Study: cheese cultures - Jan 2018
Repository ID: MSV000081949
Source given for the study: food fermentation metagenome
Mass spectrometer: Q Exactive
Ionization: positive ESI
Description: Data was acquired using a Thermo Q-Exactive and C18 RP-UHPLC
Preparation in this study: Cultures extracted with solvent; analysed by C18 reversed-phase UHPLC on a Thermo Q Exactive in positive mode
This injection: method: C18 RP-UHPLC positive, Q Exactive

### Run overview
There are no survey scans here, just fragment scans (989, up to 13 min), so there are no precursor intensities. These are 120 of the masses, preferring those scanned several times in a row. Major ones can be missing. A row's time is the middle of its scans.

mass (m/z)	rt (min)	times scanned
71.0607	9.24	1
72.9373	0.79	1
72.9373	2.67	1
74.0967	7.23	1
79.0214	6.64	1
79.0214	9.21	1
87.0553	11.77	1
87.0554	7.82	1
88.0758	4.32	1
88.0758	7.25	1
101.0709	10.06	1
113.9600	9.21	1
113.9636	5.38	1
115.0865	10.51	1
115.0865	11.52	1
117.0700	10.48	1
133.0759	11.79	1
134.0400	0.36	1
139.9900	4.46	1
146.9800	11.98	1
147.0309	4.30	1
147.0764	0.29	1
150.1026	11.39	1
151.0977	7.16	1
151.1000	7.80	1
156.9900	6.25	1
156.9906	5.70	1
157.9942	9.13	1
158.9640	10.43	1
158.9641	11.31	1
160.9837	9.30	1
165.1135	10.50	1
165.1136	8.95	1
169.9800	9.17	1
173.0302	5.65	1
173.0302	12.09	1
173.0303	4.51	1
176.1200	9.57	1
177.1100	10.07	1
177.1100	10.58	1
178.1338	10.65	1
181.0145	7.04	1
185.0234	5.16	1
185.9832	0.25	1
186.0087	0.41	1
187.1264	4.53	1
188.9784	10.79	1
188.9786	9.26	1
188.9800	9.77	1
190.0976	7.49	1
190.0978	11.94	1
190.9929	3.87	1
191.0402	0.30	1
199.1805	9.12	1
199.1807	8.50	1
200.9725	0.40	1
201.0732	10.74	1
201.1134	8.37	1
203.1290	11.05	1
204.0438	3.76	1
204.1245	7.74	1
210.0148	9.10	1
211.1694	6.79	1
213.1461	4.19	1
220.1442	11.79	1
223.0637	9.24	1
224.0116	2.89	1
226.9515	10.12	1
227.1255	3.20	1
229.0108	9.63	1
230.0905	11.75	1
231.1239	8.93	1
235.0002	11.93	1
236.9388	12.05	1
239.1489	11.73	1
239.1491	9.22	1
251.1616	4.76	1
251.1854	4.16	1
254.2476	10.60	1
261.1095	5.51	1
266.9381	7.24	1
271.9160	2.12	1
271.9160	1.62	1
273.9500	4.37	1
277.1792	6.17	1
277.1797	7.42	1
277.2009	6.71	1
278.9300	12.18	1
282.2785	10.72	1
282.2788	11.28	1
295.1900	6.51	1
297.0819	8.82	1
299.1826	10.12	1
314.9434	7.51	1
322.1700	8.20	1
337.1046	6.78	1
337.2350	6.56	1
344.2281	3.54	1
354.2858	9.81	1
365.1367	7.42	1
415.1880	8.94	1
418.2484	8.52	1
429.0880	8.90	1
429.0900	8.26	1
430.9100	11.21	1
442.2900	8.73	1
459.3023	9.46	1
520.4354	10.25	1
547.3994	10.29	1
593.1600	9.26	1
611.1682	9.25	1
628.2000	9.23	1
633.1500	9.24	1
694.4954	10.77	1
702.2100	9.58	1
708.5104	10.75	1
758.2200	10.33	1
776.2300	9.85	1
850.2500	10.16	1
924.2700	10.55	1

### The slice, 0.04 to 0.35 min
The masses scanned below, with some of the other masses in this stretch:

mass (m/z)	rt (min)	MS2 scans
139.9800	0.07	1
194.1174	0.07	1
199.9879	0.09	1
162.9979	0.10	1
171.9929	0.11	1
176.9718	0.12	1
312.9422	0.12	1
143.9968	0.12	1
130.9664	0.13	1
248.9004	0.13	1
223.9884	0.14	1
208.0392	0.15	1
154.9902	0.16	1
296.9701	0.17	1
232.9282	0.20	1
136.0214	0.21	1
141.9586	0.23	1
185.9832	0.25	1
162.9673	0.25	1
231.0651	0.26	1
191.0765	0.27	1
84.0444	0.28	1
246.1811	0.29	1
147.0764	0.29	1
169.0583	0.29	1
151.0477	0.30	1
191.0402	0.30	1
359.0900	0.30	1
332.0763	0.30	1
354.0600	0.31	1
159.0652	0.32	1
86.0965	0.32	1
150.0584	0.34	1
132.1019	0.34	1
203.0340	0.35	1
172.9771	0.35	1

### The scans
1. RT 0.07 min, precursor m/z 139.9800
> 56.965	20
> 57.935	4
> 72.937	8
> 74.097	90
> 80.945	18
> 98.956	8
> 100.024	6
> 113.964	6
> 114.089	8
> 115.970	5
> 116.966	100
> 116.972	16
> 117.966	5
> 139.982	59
Reads as inorganic or metal-containing ion. Estimated probability 0.80.

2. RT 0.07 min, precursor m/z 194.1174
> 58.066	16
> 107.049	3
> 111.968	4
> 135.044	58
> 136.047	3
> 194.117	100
[M]+ of C11H16NO2; a weak lead is (4-carboxyphenyl)methyl-trimethylazanium, C[N+](C)(C)Cc1ccc(C(=O)O)cc1 or something close to it. Estimated probability 0.52.
Peak formulas, by exact mass: m/z 194.117 precursor; m/z 135.044 C8H7O2+ (C3H9N lost); m/z 107.049 C7H7O+ (C4H9NO lost); m/z 58.066 C3H8N+
Ranked candidates for C11H16NO2 [M]+: 0.35 (4-carboxyphenyl)methyl-trimethylazanium, C[N+](C)(C)Cc1ccc(C(=O)O)cc1; 0.06 (3-carboxyphenyl)methyl-trimethylazanium, C[N+](C)(C)Cc1cccc(C(=O)O)c1; 0.59 none of these

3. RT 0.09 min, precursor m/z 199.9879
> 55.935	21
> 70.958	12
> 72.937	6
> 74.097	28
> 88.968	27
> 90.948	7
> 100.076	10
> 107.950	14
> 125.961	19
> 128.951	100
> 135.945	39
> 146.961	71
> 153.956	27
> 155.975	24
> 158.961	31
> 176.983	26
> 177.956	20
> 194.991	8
Reads as inorganic or metal-containing ion. Estimated probability 0.80.

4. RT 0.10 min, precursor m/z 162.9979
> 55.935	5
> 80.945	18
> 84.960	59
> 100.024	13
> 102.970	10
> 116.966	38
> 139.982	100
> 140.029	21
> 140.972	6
Reads as inorganic or metal-containing ion. Estimated probability 0.80.

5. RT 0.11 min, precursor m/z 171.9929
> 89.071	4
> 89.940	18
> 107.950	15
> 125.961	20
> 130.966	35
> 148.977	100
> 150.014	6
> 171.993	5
Reads as inorganic or metal-containing ion. Estimated probability 0.80.

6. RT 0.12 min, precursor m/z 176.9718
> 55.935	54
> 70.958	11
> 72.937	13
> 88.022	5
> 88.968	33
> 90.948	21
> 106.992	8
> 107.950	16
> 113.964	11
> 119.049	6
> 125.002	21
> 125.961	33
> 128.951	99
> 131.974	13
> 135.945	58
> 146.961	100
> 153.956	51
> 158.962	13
Reads as inorganic or metal-containing ion. Estimated probability 0.80.

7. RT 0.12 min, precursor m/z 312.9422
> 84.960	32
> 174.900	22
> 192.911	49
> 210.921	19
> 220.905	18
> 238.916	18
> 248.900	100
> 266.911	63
Reads as inorganic or metal-containing ion. Estimated probability 0.80.

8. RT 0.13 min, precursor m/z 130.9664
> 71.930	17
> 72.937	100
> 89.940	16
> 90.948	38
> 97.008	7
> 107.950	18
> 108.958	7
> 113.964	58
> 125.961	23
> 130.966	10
Reads as inorganic or metal-containing ion. Estimated probability 0.80.

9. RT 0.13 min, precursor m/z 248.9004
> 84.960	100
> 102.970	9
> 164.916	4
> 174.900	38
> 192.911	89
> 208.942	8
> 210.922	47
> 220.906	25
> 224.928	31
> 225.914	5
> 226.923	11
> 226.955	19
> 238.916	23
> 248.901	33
Reads as inorganic or metal-containing ion. Estimated probability 0.80.

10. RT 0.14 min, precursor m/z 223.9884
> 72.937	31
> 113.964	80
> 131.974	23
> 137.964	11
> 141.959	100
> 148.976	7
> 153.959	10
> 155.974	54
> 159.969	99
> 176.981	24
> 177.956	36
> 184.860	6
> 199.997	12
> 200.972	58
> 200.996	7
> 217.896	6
Reads as inorganic or metal-containing ion. Estimated probability 0.80.

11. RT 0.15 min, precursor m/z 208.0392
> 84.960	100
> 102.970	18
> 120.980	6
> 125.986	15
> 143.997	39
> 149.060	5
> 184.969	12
Probably not a sample metabolite as such: calcium adduct ion, CaC7H10N3O2+. Estimated probability 0.80.

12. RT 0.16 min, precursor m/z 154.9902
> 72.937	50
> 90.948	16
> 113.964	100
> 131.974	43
Reads as inorganic or metal-containing ion. Estimated probability 0.80.

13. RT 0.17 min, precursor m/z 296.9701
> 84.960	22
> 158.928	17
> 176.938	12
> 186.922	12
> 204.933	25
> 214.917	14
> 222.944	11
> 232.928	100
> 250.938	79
Reads as inorganic or metal-containing ion. Estimated probability 0.80.

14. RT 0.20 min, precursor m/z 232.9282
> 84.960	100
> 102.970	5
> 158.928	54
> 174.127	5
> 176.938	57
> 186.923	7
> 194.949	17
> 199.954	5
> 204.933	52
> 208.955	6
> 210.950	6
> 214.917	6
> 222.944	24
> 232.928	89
Reads as inorganic or metal-containing ion. Estimated probability 0.80.

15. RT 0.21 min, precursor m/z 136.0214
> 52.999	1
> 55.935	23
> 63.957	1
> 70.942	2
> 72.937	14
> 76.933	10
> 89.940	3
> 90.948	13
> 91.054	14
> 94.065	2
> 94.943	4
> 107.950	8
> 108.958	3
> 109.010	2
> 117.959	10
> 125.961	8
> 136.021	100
Reads as inorganic or metal-containing ion. Estimated probability 0.80.

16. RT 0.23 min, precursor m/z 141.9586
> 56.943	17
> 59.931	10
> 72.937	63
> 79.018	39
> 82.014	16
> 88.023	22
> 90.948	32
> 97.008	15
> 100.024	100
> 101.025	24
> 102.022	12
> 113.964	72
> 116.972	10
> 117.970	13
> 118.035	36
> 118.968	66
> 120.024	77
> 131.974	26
Reads as inorganic or metal-containing ion. Estimated probability 0.80.

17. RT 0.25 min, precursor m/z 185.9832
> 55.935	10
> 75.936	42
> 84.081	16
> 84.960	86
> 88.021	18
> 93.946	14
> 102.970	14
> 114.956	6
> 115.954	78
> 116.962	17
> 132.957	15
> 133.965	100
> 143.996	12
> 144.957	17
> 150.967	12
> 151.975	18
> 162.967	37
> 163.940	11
Reads as inorganic or metal-containing ion. Estimated probability 0.80.

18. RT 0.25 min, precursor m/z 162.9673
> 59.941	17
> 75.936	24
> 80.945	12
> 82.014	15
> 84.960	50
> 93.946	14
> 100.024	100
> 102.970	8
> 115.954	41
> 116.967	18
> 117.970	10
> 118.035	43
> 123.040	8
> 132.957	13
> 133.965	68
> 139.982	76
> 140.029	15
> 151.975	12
Reads as inorganic or metal-containing ion. Estimated probability 0.80.

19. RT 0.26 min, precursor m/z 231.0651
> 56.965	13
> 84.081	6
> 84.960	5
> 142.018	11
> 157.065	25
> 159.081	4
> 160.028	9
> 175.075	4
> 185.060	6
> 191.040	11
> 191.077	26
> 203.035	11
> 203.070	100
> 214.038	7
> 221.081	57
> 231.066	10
Ion formula probably C13H11O4+.

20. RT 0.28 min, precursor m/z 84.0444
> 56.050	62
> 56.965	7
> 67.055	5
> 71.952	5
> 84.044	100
C4H6NO+; most likely C4H5NO as [M+H]+. No structure assigned. This scan alone may not settle the call. Estimated probability 0.75.
Peak formulas, by exact mass: m/z 84.044 precursor; m/z 56.050 C3H6N+ (CO lost)

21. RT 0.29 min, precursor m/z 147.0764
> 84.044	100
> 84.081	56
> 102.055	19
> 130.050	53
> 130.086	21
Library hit: Glutamine; C5H10N2O3; [M+H]+; C(=N)(O)CCC(N)C(=O)O. Belongs to Organic acids and derivatives > Carboxylic acids and derivatives.
Peak formulas, by exact mass: m/z 130.050 C5H8NO3+ (NH3 lost); m/z 102.055 C4H8NO2+ (CH3NO lost); m/z 84.044 C4H6NO+ (CH5NO2 lost)

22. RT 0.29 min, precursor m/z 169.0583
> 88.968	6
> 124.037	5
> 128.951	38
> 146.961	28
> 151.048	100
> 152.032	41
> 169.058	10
Appears at about the same time as scan 21, and together they fit one molecule, C5H10N2O3, as [M+H]+ there and [M+Na]+ here. [M+Na]+ of C5H10N2O3, probably Glutamine, NC(=O)CCC(N)C(=O)O. Estimated probability 0.87. Likely class: Carboxylic acids and derivatives.
Peak formulas, by exact mass: m/z 169.058 precursor; m/z 152.032 C5H7NNaO3+ (NH3 lost); m/z 151.048 C5H8N2NaO2+ (H2O lost); m/z 124.037 C4H7NNaO2+ (CH3NO lost)
Ranked candidates for C5H10N2O3 [M+Na]+: 0.87 Glutamine, NC(=O)CCC(N)C(=O)O; 0.13 none of these

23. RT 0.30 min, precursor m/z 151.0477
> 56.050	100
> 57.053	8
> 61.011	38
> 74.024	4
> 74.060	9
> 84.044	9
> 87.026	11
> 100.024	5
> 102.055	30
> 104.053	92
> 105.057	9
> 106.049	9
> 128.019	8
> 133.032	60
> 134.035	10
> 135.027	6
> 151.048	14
Ion formula probably C5H8N2NaO2+. Another ion of the same compound would help confirm this. Some main peaks are unassigned, so the spectrum may be mixed.

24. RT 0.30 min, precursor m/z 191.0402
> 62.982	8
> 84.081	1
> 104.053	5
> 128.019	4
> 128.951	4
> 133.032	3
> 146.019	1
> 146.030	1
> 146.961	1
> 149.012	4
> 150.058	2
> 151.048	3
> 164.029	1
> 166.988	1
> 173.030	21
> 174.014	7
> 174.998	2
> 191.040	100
Elutes with scan 21, and the two masses fit one molecule, C5H10N2O3, as [M+H]+ there and [M+2Na-H]+ here. Without that clue: Neutral losses: NH3 to 174.014, H2O to 173.030. No confident formula. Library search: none.

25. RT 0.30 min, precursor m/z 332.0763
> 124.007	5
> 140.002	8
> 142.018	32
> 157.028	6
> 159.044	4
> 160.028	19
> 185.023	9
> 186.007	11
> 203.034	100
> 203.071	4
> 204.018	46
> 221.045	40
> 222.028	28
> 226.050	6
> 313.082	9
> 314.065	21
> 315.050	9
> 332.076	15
Probably not a sample metabolite as such: calcium adduct ion, CaC10H21O8Na+. Estimated probability 0.54.

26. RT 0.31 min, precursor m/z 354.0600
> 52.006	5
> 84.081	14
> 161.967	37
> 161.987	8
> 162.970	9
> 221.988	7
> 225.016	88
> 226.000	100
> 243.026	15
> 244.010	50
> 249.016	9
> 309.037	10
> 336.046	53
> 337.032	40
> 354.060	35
Neutral losses: NH3 to 337.032, C5H7NO3 to 225.016. No confident formula. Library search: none.

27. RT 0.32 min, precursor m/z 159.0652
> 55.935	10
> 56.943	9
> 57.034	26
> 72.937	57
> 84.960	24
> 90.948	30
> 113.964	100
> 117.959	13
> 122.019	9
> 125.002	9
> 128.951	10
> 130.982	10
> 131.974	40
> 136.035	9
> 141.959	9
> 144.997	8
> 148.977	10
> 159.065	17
Ion formula probably C7H11O4+. The call may need more than this one scan. Some main peaks are unassigned, so the spectrum may be mixed.

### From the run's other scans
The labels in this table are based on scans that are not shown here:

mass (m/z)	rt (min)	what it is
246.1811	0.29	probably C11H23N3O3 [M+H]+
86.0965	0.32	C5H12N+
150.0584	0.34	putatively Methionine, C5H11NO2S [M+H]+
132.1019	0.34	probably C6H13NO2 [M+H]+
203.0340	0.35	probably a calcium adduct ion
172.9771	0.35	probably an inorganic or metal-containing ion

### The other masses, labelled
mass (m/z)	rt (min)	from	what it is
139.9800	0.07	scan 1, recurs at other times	probably an inorganic or metal-containing ion (perhaps background, or a peak's tail)
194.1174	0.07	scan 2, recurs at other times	tentatively (4-carboxyphenyl)methyl-trimethylazanium or an isomer, C11H16NO2 [M]+, usually a lab contaminant (perhaps background, or a peak's tail)
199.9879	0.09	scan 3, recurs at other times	probably an inorganic or metal-containing ion (perhaps background, or a peak's tail)
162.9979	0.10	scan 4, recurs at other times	probably an inorganic or metal-containing ion (perhaps background, or a peak's tail)
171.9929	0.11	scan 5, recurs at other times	probably an inorganic or metal-containing ion (perhaps background, or a peak's tail)
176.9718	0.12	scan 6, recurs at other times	probably an inorganic or metal-containing ion (perhaps background, or a peak's tail)
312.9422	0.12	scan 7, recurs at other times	probably an inorganic or metal-containing ion (perhaps background, or a peak's tail)
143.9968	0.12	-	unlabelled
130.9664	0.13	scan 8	probably an inorganic or metal-containing ion
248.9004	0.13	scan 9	probably an inorganic or metal-containing ion
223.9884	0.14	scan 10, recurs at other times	probably an inorganic or metal-containing ion (perhaps background, or a peak's tail)
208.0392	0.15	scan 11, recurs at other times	probably a calcium adduct ion (perhaps background, or a peak's tail)
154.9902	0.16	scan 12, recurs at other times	probably an inorganic or metal-containing ion (perhaps background, or a peak's tail)
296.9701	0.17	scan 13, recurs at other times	probably an inorganic or metal-containing ion (perhaps background, or a peak's tail)
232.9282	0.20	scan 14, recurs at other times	probably an inorganic or metal-containing ion (perhaps background, or a peak's tail)
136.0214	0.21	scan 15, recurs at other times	probably an inorganic or metal-containing ion (perhaps background, or a peak's tail)
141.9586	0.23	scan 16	probably an inorganic or metal-containing ion
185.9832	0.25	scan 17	probably an inorganic or metal-containing ion
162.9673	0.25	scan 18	probably an inorganic or metal-containing ion
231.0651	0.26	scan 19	tentatively C13H11O4+
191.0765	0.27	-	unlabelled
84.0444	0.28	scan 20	probably C4H5NO [M+H]+
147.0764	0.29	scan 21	putatively Glutamine, C5H10N2O3 [M+H]+
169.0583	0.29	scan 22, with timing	probably [M+Na]+ of the molecule that gives 147.0764 (putatively Glutamine)
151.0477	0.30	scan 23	tentatively C5H8N2NaO2+ (the spectrum may be mixed)
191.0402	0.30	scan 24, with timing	probably [M+2Na-H]+ of the molecule that gives 147.0764 (putatively Glutamine)
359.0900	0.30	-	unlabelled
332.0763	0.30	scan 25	probably a calcium adduct ion
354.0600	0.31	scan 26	unlabelled
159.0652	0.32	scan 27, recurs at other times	tentatively C7H11O4+ (the spectrum may be mixed) (perhaps background, or a peak's tail)

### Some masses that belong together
- At 0.29 min, 3 masses probably come from one molecule, putatively Glutamine (C5H10N2O3): 147.0764 [M+H]+, 169.0583 [M+Na]+ and 191.0402 [M+2Na-H]+.